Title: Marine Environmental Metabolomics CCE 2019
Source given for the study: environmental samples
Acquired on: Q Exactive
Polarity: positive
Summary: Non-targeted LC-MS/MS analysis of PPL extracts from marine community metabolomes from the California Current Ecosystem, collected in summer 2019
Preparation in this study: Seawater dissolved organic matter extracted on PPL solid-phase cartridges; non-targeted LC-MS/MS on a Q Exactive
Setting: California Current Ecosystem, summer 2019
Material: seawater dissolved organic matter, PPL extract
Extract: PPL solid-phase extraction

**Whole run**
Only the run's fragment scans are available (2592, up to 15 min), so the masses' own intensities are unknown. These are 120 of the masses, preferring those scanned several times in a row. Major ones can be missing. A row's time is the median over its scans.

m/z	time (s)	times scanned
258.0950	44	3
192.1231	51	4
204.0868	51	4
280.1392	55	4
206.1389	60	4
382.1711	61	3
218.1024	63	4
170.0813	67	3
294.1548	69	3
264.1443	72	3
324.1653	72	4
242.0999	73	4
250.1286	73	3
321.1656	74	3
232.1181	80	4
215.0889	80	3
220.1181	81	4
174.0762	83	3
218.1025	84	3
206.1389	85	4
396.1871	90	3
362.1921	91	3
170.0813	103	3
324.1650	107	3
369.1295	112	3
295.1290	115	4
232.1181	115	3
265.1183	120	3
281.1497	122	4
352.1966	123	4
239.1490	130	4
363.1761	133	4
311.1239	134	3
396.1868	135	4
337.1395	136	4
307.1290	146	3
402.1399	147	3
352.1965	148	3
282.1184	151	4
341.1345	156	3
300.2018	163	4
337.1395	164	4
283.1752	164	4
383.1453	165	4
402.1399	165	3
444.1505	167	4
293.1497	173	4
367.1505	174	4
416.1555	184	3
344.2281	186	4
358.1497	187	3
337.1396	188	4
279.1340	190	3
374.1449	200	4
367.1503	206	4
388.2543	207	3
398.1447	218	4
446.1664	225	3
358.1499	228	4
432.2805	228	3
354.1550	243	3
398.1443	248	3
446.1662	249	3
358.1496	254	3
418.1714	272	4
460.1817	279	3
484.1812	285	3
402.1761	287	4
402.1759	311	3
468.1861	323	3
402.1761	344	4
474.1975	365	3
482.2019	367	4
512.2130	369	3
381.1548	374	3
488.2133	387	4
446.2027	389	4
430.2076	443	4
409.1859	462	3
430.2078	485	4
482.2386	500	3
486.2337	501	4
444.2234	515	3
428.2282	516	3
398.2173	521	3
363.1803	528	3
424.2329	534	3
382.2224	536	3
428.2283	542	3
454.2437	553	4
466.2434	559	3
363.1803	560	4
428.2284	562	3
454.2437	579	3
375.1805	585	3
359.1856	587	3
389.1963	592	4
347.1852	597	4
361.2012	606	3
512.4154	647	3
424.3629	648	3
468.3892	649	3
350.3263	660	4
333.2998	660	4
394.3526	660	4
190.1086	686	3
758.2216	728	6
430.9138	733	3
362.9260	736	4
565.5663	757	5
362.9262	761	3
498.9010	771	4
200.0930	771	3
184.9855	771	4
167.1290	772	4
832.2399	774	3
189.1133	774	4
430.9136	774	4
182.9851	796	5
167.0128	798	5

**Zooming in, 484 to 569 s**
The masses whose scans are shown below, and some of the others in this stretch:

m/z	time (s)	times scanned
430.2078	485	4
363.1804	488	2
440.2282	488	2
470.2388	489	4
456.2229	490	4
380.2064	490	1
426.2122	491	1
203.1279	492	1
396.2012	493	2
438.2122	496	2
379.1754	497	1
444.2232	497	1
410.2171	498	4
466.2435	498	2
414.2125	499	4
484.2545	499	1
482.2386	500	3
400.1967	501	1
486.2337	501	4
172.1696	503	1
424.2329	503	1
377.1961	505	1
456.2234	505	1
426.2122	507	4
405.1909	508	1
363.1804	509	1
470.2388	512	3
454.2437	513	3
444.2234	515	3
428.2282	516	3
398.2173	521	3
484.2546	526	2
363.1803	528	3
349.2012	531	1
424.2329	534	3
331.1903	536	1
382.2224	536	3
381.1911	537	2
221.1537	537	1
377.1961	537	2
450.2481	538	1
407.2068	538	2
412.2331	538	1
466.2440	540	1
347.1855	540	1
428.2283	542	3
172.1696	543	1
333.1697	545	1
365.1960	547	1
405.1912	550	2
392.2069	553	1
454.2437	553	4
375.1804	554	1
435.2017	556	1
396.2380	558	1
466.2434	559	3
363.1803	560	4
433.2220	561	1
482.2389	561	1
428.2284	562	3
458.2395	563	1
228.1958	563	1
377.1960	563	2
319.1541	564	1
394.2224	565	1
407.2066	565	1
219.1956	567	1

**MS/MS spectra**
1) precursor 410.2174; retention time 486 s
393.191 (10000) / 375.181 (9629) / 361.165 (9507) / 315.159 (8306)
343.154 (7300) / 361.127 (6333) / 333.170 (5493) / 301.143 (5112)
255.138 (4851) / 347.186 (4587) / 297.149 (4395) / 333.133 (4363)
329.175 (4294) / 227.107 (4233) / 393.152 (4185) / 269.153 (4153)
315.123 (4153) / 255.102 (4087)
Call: Likely formula C21H28O7 ([M+NH4]+, ion C21H32NO7+).
Assigned peaks: m/z 297.149 C19H21O3+; m/z 301.143 C18H21O4+; m/z 315.159 C19H23O4+; m/z 329.175 C20H25O4+; m/z 333.170 C19H25O5+ (loss of C2H7NO2); m/z 343.154 C20H23O5+; m/z 347.186 C20H27O5+ (loss of CH5NO2); m/z 361.165 C20H25O6+; m/z 375.181 C21H27O6+ (loss of H2O + NH3); m/z 393.191 C21H29O7+ (loss of NH3)

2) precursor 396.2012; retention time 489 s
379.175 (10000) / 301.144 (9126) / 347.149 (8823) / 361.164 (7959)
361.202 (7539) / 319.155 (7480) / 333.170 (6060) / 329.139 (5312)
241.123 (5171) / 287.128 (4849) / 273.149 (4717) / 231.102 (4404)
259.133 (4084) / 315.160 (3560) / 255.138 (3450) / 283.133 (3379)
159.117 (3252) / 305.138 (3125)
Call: Likely formula C20H26O7 ([M+NH4]+, ion C20H30NO7+).
Assigned peaks: m/z 159.117 C12H15+; m/z 231.102 C14H15O3+; m/z 255.138 C17H19O2+; m/z 259.133 C16H19O3+; m/z 273.149 C17H21O3+; m/z 283.133 C18H19O3+; m/z 287.128 C17H19O4+; m/z 301.144 C18H21O4+; m/z 315.160 C19H23O4+; m/z 319.155 C18H23O5+ (loss of C2H7NO2); m/z 329.139 C19H21O5+; m/z 333.170 C19H25O5+ (loss of CH5NO2); m/z 347.149 C19H23O6+; m/z 379.175 C20H27O7+ (loss of NH3)

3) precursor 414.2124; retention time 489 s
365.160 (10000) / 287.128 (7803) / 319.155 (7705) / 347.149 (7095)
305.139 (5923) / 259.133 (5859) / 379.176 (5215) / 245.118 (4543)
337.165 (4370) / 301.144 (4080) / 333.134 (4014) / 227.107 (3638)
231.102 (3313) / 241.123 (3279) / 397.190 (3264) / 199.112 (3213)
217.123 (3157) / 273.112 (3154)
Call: Likely formula C20H28O8 ([M+NH4]+, ion C20H32NO8+).
Assigned peaks: m/z 199.112 C14H15O+; m/z 217.123 C14H17O2+; m/z 227.107 C15H15O2+; m/z 287.128 C17H19O4+; m/z 301.144 C18H21O4+; m/z 305.139 C17H21O5+; m/z 319.155 C18H23O5+; m/z 333.134 C18H21O6+; m/z 337.165 C18H25O6+ (loss of C2H7NO2); m/z 347.149 C19H23O6+; m/z 365.160 C19H25O7+; m/z 379.176 C20H27O7+ (loss of H2O + NH3)

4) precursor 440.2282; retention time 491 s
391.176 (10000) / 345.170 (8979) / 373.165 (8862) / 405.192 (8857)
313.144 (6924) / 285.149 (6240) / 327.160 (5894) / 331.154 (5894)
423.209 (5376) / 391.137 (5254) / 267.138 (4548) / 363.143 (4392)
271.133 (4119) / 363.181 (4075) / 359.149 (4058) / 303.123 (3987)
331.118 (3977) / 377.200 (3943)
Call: Likely formula C22H30O8 ([M+NH4]+, ion C22H34NO8+).
Assigned peaks: m/z 313.144 C19H21O4+; m/z 327.160 C20H23O4+; m/z 331.154 C19H23O5+; m/z 345.170 C20H25O5+; m/z 359.149 C20H23O6+; m/z 363.181 C20H27O6+ (loss of C2H7NO2); m/z 373.165 C21H25O6+; m/z 391.176 C21H27O7+; m/z 405.192 C22H29O7+ (loss of H2O + NH3)

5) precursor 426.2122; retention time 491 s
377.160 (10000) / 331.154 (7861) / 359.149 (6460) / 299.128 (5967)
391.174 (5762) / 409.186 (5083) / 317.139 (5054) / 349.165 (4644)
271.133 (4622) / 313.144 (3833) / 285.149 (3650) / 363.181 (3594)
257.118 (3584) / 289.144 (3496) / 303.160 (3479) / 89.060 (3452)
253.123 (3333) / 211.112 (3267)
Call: Likely formula C21H28O8 ([M+NH4]+, ion C21H32NO8+).
Assigned peaks: m/z 89.060 C4H9O2+; m/z 211.112 C15H15O+; m/z 285.149 C18H21O3+; m/z 289.144 C17H21O4+; m/z 299.128 C18H19O4+; m/z 303.160 C18H23O4+; m/z 313.144 C19H21O4+; m/z 317.139 C18H21O5+; m/z 331.154 C19H23O5+; m/z 349.165 C19H25O6+ (loss of C2H7NO2); m/z 359.149 C20H23O6+; m/z 363.181 C20H27O6+ (loss of CH5NO2); m/z 377.160 C20H25O7+; m/z 409.186 C21H29O8+ (loss of NH3)

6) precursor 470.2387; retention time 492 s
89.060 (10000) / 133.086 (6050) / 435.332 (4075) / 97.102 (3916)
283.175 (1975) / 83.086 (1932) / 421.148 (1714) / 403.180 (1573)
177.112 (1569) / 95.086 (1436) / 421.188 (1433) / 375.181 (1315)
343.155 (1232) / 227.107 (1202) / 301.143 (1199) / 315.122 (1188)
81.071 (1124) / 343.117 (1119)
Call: Likely formula C23H32O9 ([M+NH4]+, ion C23H36NO9+).
Assigned peaks: m/z 81.071 C6H9+; m/z 83.086 C6H11+; m/z 89.060 C4H9O2+; m/z 95.086 C7H11+; m/z 97.102 C7H13+; m/z 133.086 C6H13O3+; m/z 177.112 C8H17O4+; m/z 227.107 C15H15O2+; m/z 343.155 C20H23O5+; m/z 375.181 C21H27O6+; m/z 421.188 C22H29O8+

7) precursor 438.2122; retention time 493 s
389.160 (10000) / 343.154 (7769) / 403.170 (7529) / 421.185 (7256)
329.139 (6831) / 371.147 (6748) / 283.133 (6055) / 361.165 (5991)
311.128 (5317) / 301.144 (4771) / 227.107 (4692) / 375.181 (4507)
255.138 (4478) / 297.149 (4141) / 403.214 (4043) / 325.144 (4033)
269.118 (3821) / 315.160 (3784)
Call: Likely formula C22H28O8 ([M+NH4]+, ion C22H32NO8+).
Assigned peaks: m/z 227.107 C15H15O2+; m/z 255.138 C17H19O2+; m/z 297.149 C19H21O3+; m/z 301.144 C18H21O4+; m/z 311.128 C19H19O4+; m/z 315.160 C19H23O4+; m/z 325.144 C20H21O4+; m/z 329.139 C19H21O5+; m/z 343.154 C20H23O5+; m/z 361.165 C20H25O6+ (loss of C2H7NO2); m/z 375.181 C21H27O6+ (loss of CH5NO2); m/z 389.160 C21H25O7+

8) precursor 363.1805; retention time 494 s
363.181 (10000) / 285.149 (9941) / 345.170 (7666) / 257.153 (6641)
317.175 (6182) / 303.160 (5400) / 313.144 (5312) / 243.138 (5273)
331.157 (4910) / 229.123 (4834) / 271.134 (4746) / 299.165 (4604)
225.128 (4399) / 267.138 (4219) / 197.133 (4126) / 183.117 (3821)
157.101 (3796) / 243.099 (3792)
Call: Likely formula C20H26O6 ([M+H]+, ion C20H27O6+).
Assigned peaks: m/z 157.101 C12H13+; m/z 183.117 C14H15+; m/z 197.133 C15H17+; m/z 225.128 C16H17O+; m/z 229.123 C15H17O2+; m/z 267.138 C18H19O2+; m/z 271.134 C17H19O3+ (loss of C3H8O3); m/z 285.149 C18H21O3+ (loss of C2H6O3); m/z 299.165 C19H23O3+ (loss of CH2O2 + H2O); m/z 303.160 C18H23O4+ (loss of C2H4O2); m/z 313.144 C19H21O4+; m/z 317.175 C19H25O4+ (loss of CH2O2); m/z 345.170 C20H25O5+ (loss of H2O); m/z 363.181 C20H27O6+ precursor

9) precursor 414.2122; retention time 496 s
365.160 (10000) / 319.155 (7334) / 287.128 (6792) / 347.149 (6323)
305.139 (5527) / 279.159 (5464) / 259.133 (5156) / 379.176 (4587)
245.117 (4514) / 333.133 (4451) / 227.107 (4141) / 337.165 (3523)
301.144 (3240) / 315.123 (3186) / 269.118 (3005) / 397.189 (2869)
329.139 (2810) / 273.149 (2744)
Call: Likely formula C20H28O8 ([M+NH4]+, ion C20H32NO8+).
Assigned peaks: m/z 227.107 C15H15O2+; m/z 269.118 C17H17O3+; m/z 273.149 C17H21O3+; m/z 279.159 C16H23O4+; m/z 287.128 C17H19O4+; m/z 301.144 C18H21O4+; m/z 305.139 C17H21O5+; m/z 315.123 C18H19O5+; m/z 319.155 C18H23O5+; m/z 329.139 C19H21O5+; m/z 333.133 C18H21O6+; m/z 337.165 C18H25O6+ (loss of C2H7NO2); m/z 347.149 C19H23O6+; m/z 365.160 C19H25O7+; m/z 379.176 C20H27O7+ (loss of H2O + NH3)

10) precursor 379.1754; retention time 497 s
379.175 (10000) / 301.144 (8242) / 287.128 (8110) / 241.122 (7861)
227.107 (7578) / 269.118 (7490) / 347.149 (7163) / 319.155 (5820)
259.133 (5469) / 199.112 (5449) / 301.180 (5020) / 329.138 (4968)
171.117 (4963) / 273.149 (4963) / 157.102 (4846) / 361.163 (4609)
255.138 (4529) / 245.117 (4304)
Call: Composition C20H27O7+; not identified further.
Assigned peaks: m/z 157.102 C12H13+; m/z 171.117 C13H15+; m/z 199.112 C14H15O+; m/z 227.107 C15H15O2+; m/z 241.122 C16H17O2+; m/z 255.138 C17H19O2+; m/z 259.133 C16H19O3+; m/z 269.118 C17H17O3+; m/z 273.149 C17H21O3+; m/z 287.128 C17H19O4+ (loss of C3H8O3); m/z 301.144 C18H21O4+ (loss of C2H6O3); m/z 301.180 C19H25O3+ (loss of CH2O4); m/z 319.155 C18H23O5+ (loss of C2H4O2); m/z 329.138 C19H21O5+; m/z 347.149 C19H23O6+ (loss of CH4O); m/z 379.175 C20H27O7+ precursor

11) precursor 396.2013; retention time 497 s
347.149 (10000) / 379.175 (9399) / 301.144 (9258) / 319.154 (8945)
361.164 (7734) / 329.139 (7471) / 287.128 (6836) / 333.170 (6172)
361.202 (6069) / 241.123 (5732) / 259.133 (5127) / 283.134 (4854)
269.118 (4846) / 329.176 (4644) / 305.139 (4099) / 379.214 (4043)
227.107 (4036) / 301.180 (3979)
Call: Likely formula C20H26O7 ([M+NH4]+, ion C20H30NO7+).
Assigned peaks: m/z 259.133 C16H19O3+; m/z 269.118 C17H17O3+; m/z 283.134 C18H19O3+; m/z 287.128 C17H19O4+; m/z 301.144 C18H21O4+; m/z 301.180 C19H25O3+ (loss of CH5NO4); m/z 305.139 C17H21O5+ (loss of C3H9NO2); m/z 319.154 C18H23O5+ (loss of C2H7NO2); m/z 329.139 C19H21O5+; m/z 333.170 C19H25O5+ (loss of CH5NO2); m/z 347.149 C19H23O6+; m/z 379.175 C20H27O7+ (loss of NH3)

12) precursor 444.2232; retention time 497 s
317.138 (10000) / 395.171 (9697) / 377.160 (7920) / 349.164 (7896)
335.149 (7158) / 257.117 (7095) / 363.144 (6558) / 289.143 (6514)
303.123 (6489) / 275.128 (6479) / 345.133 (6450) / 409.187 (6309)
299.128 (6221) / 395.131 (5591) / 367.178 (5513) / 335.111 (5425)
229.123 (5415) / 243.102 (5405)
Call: Likely formula C21H30O9 ([M+NH4]+, ion C21H34NO9+).
Assigned peaks: m/z 229.123 C15H17O2+; m/z 243.102 C15H15O3+; m/z 299.128 C18H19O4+; m/z 317.138 C18H21O5+; m/z 335.149 C18H23O6+; m/z 345.133 C19H21O6+; m/z 363.144 C19H23O7+; m/z 367.178 C19H27O7+ (loss of C2H7NO2); m/z 377.160 C20H25O7+; m/z 395.171 C20H27O8+; m/z 409.187 C21H29O8+ (loss of H2O + NH3)

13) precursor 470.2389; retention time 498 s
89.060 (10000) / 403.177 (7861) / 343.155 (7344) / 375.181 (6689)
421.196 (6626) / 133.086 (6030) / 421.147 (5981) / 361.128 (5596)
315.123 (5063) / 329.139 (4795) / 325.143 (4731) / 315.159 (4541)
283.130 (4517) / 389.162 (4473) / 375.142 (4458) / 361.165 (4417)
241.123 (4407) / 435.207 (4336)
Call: Likely formula C23H32O9 ([M+NH4]+, ion C23H36NO9+).
Assigned peaks: m/z 89.060 C4H9O2+; m/z 133.086 C6H13O3+; m/z 241.123 C16H17O2+; m/z 325.143 C20H21O4+; m/z 343.155 C20H23O5+; m/z 361.165 C20H25O6+; m/z 375.181 C21H27O6+; m/z 389.162 C21H25O7+; m/z 403.177 C22H27O7+

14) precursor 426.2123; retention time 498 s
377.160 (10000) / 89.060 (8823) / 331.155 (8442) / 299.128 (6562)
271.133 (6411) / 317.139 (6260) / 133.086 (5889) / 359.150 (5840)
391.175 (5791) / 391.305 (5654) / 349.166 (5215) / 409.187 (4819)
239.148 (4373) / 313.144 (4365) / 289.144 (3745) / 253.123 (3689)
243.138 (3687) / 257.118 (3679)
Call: Likely formula C21H28O8 ([M+NH4]+, ion C21H32NO8+).
Assigned peaks: m/z 89.060 C4H9O2+; m/z 133.086 C6H13O3+; m/z 243.138 C16H19O2+; m/z 289.144 C17H21O4+; m/z 299.128 C18H19O4+; m/z 313.144 C19H21O4+; m/z 317.139 C18H21O5+; m/z 331.155 C19H23O5+; m/z 349.166 C19H25O6+ (loss of C2H7NO2); m/z 359.150 C20H23O6+; m/z 377.160 C20H25O7+; m/z 391.175 C21H27O7+ (loss of H2O + NH3); m/z 409.187 C21H29O8+ (loss of NH3)

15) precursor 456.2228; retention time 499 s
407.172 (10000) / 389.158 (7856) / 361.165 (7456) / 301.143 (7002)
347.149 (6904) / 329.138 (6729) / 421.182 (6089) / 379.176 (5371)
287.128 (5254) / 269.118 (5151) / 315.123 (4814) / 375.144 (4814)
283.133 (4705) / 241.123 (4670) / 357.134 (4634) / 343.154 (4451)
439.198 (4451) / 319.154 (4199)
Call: Composition C22H34NO9+; not identified further.
Assigned peaks: m/z 241.123 C16H17O2+; m/z 319.154 C18H23O5+; m/z 329.138 C19H21O5+; m/z 343.154 C20H23O5+; m/z 347.149 C19H23O6+; m/z 357.134 C20H21O6+; m/z 361.165 C20H25O6+; m/z 379.176 C20H27O7+ (loss of C2H7NO2); m/z 407.172 C21H27O8+; m/z 439.198 C22H31O9+ (loss of NH3)

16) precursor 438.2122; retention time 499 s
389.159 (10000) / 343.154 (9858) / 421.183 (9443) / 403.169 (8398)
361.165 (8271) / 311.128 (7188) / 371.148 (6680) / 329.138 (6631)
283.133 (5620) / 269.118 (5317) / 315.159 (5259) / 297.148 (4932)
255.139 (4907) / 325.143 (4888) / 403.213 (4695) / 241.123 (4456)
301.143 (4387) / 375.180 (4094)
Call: Likely formula C22H28O8 ([M+NH4]+, ion C22H32NO8+).
Assigned peaks: m/z 241.123 C16H17O2+; m/z 255.139 C17H19O2+; m/z 297.148 C19H21O3+; m/z 311.128 C19H19O4+; m/z 315.159 C19H23O4+; m/z 325.143 C20H21O4+; m/z 329.138 C19H21O5+; m/z 343.154 C20H23O5+; m/z 361.165 C20H25O6+ (loss of C2H7NO2); m/z 389.159 C21H25O7+

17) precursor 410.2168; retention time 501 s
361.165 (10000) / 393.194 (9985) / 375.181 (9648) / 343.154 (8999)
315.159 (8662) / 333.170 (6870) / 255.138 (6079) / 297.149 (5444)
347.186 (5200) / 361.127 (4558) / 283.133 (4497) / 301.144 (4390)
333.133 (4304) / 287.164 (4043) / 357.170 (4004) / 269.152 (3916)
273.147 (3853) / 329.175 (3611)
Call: Likely formula C21H28O7 ([M+NH4]+, ion C21H32NO7+).
Assigned peaks: m/z 283.133 C18H19O3+; m/z 287.164 C18H23O3+; m/z 297.149 C19H21O3+; m/z 301.144 C18H21O4+; m/z 315.159 C19H23O4+; m/z 329.175 C20H25O4+; m/z 333.170 C19H25O5+ (loss of C2H7NO2); m/z 347.186 C20H27O5+ (loss of CH5NO2); m/z 361.165 C20H25O6+; m/z 375.181 C21H27O6+ (loss of H2O + NH3); m/z 393.194 C21H29O7+ (loss of NH3)

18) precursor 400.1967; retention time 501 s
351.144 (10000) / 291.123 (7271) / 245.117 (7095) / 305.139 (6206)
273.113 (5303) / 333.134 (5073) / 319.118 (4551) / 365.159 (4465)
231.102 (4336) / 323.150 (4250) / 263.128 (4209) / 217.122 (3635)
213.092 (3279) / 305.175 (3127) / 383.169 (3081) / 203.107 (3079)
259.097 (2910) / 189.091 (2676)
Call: Likely formula C19H26O8 ([M+NH4]+, ion C19H30NO8+).
Assigned peaks: m/z 189.091 C12H13O2+; m/z 203.107 C13H15O2+; m/z 213.092 C14H13O2+; m/z 217.122 C14H17O2+; m/z 263.128 C15H19O4+; m/z 273.113 C16H17O4+; m/z 291.123 C16H19O5+; m/z 305.139 C17H21O5+; m/z 305.175 C18H25O4+ (loss of CH5NO4); m/z 319.118 C17H19O6+; m/z 323.150 C17H23O6+ (loss of C2H7NO2); m/z 333.134 C18H21O6+; m/z 351.144 C18H23O7+; m/z 365.159 C19H25O7+ (loss of H2O + NH3)

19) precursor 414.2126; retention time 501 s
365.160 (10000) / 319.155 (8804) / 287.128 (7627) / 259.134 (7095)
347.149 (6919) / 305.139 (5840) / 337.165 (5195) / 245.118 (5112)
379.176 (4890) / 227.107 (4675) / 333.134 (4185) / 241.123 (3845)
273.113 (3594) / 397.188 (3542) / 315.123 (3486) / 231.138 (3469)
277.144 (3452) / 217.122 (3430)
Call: Likely formula C20H28O8 ([M+NH4]+, ion C20H32NO8+).
Assigned peaks: m/z 217.122 C14H17O2+; m/z 227.107 C15H15O2+; m/z 231.138 C15H19O2+; m/z 277.144 C16H21O4+; m/z 287.128 C17H19O4+; m/z 305.139 C17H21O5+; m/z 315.123 C18H19O5+; m/z 319.155 C18H23O5+; m/z 333.134 C18H21O6+; m/z 337.165 C18H25O6+ (loss of C2H7NO2); m/z 347.149 C19H23O6+; m/z 365.160 C19H25O7+; m/z 379.176 C20H27O7+ (loss of H2O + NH3); m/z 397.188 C20H29O8+ (loss of NH3)

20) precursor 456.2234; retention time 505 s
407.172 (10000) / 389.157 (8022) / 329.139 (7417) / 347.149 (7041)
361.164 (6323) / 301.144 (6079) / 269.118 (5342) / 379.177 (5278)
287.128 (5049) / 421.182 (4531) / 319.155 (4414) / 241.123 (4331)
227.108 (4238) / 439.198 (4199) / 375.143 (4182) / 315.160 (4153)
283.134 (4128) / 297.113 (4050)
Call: Likely formula C22H30O9 ([M+NH4]+, ion C22H34NO9+).
Assigned peaks: m/z 227.108 C15H15O2+; m/z 241.123 C16H17O2+; m/z 315.160 C19H23O4+; m/z 319.155 C18H23O5+; m/z 329.139 C19H21O5+; m/z 347.149 C19H23O6+; m/z 379.177 C20H27O7+ (loss of C2H7NO2); m/z 407.172 C21H27O8+; m/z 439.198 C22H31O9+ (loss of NH3)

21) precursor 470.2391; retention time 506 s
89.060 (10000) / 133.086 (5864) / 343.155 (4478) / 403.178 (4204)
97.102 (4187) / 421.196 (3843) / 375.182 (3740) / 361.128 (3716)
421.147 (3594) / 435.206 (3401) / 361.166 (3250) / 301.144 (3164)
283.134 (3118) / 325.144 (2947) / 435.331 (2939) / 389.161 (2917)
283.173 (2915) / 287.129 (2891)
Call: Likely formula C23H32O9 ([M+NH4]+, ion C23H36NO9+).
Assigned peaks: m/z 89.060 C4H9O2+; m/z 97.102 C7H13+; m/z 133.086 C6H13O3+; m/z 325.144 C20H21O4+; m/z 343.155 C20H23O5+; m/z 361.166 C20H25O6+; m/z 375.182 C21H27O6+; m/z 389.161 C21H25O7+; m/z 403.178 C22H27O7+

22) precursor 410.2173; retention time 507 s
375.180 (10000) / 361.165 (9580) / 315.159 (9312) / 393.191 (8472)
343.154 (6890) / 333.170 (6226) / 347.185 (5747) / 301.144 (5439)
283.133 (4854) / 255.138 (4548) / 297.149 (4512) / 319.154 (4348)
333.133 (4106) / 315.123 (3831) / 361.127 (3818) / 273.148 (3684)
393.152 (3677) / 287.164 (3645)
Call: Likely formula C21H28O7 ([M+NH4]+, ion C21H32NO7+).
Assigned peaks: m/z 283.133 C18H19O3+; m/z 297.149 C19H21O3+; m/z 301.144 C18H21O4+; m/z 315.159 C19H23O4+; m/z 319.154 C18H23O5+ (loss of C3H9NO2); m/z 333.170 C19H25O5+ (loss of C2H7NO2); m/z 343.154 C20H23O5+; m/z 347.185 C20H27O5+ (loss of CH5NO2); m/z 361.165 C20H25O6+; m/z 375.180 C21H27O6+ (loss of H2O + NH3); m/z 393.191 C21H29O7+ (loss of NH3)

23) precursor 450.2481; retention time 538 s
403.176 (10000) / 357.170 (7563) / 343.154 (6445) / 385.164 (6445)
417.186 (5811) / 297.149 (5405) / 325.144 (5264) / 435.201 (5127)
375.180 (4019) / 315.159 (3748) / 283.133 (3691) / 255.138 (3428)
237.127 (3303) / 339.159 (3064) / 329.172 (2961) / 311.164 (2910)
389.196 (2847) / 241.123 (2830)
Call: Tentative composition C24H36NO7+. Some main peaks are unassigned, so the spectrum may be mixed.

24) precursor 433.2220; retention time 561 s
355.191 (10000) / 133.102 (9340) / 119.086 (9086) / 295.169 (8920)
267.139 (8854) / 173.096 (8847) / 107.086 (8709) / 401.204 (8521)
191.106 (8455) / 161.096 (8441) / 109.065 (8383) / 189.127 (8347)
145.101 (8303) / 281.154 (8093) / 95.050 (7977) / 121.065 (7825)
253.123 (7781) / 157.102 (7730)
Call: Likely formula C24H32O7 ([M+H]+, ion C24H33O7+).
Assigned peaks: m/z 95.050 C6H7O+; m/z 107.086 C8H11+; m/z 109.065 C7H9O+; m/z 119.086 C9H11+; m/z 121.065 C8H9O+; m/z 133.102 C10H13+; m/z 145.101 C11H13+; m/z 157.102 C12H13+; m/z 161.096 C11H13O+; m/z 173.096 C12H13O+; m/z 189.127 C13H17O+; m/z 253.123 C17H17O2+; m/z 267.139 C18H19O2+; m/z 281.154 C19H21O2+; m/z 355.191 C22H27O4+ (loss of C2H6O3)
Ranked candidates for C24H32O7 [M+H]+: 0.08 Atranone F, CC(=O)OC1C(C)=CCC2C(C(C)C)=CC(=O)OC2(C)CCC(C)=C2OC(=O)CC21O; 0.04 COC1=CC(C)C2CC3OC(=O)CC4C(C)=C(OC)C(=O)C(C34C)C2(C)C1OC(C)=O; 0.04 Atranone T, CC1=CCC2=C(C(C)C)C(O)C(=O)OC2(C)CCC(C)=C2OC(=O)C3C2C1OC3(C)O; 0.84 something else

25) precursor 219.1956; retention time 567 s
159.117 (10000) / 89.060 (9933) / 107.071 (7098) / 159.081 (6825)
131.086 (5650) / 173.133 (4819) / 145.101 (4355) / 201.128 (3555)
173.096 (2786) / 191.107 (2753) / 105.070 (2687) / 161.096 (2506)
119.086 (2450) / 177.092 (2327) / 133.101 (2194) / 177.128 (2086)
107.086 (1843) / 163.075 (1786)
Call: Likely formula C12H26O3 ([M+H]+, ion C12H27O3+).

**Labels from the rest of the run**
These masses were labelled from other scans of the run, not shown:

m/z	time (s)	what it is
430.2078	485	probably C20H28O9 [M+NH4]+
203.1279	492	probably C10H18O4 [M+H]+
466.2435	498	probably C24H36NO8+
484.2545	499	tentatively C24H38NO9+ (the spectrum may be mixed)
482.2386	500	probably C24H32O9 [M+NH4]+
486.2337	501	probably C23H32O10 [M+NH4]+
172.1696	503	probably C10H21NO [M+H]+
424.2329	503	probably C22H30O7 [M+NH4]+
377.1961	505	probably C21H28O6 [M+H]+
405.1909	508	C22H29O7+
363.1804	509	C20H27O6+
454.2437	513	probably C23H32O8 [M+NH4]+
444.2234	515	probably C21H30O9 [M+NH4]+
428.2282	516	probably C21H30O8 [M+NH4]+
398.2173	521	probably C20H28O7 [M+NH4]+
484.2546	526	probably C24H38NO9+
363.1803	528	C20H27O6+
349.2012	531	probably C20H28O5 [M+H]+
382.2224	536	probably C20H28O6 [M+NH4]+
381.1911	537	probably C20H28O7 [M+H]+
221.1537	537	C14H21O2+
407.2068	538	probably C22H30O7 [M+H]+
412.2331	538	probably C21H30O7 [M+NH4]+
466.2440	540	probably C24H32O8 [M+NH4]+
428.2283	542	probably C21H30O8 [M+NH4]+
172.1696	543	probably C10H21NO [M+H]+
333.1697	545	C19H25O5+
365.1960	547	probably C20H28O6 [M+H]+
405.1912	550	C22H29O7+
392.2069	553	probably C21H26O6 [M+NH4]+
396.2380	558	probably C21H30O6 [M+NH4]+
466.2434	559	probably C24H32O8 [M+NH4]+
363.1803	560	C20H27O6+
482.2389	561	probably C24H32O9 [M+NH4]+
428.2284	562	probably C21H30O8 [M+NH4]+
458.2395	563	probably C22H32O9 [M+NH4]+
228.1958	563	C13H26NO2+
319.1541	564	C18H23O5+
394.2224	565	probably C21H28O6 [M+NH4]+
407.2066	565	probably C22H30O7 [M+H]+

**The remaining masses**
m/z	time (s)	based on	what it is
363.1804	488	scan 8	probably C20H26O6 [M+H]+
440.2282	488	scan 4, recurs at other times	probably C22H30O8 [M+NH4]+ (perhaps background, or a peak's tail)
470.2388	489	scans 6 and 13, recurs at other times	probably C23H32O9 [M+NH4]+ (perhaps background, or a peak's tail)
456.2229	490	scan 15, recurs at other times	C22H34NO9+ (perhaps background, or a peak's tail)
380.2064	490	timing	probably [M+NH4]+ of the molecule that gives 363.1804 (C20H26O6)
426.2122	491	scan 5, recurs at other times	probably C21H28O8 [M+NH4]+ (perhaps background, or a peak's tail)
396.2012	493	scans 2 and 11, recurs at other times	probably C20H26O7 [M+NH4]+ (perhaps background, or a peak's tail)
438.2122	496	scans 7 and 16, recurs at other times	probably C22H28O8 [M+NH4]+ (perhaps background, or a peak's tail)
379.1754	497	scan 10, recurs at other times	C20H27O7+ (perhaps background, or a peak's tail)
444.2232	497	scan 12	probably C21H30O9 [M+NH4]+
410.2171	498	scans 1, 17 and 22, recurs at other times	probably C21H28O7 [M+NH4]+ (perhaps background, or a peak's tail)
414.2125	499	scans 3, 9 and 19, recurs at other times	probably C20H28O8 [M+NH4]+ (perhaps background, or a peak's tail)
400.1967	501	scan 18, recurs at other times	probably C19H26O8 [M+NH4]+ (perhaps background, or a peak's tail)
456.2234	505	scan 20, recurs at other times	probably C22H30O9 [M+NH4]+ (perhaps background, or a peak's tail)
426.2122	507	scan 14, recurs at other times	probably C21H28O8 [M+NH4]+ (perhaps background, or a peak's tail)
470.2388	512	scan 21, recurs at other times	probably C23H32O9 [M+NH4]+ (perhaps background, or a peak's tail)
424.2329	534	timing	probably [M+NH4]+ of the molecule that gives 407.2068 (C22H30O7)
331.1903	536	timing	probably [M+H-H2O]+ of the molecule that gives 349.2012 (C20H28O5)
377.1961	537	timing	probably [M+H-H2O]+ of the molecule that gives 412.2331 (C21H30O7)
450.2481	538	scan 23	tentatively C24H36NO7+ (the spectrum may be mixed)
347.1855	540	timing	probably [M+H-H2O]+ of the molecule that gives 382.2224 (C20H28O6)
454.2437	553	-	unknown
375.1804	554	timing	probably [M+H]+ of the molecule that gives 392.2069 (C21H26O6)
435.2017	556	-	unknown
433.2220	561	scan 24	probably C24H32O7 [M+H]+
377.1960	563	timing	probably [M+H]+ of the molecule that gives 394.2224 (C21H28O6)
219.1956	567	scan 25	probably C12H26O3 [M+H]+

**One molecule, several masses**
- At 488 s, 2 masses probably come from one molecule, C20H26O6: 363.1804 [M+H]+ and 380.2064 [M+NH4]+.
- At 531 s, 2 masses probably come from one molecule, C20H28O5: 349.2012 [M+H]+ and 331.1903 [M+H-H2O]+.
- At 536 s, 2 masses probably come from one molecule, C20H28O6: 382.2224 [M+NH4]+ and 347.1855 [M+H-H2O]+.
- At 538 s, 2 masses probably come from one molecule, C22H30O7: 407.2068 [M+H]+ and 424.2329 [M+NH4]+.
- At 538 s, 2 masses probably come from one molecule, C21H30O7: 412.2331 [M+NH4]+ and 377.1961 [M+H-H2O]+.
- At 553 s, 2 masses probably come from one molecule, C21H26O6: 392.2069 [M+NH4]+ and 375.1804 [M+H]+.
- At 565 s, 2 masses probably come from one molecule, C21H28O6: 394.2224 [M+NH4]+ and 377.1960 [M+H]+.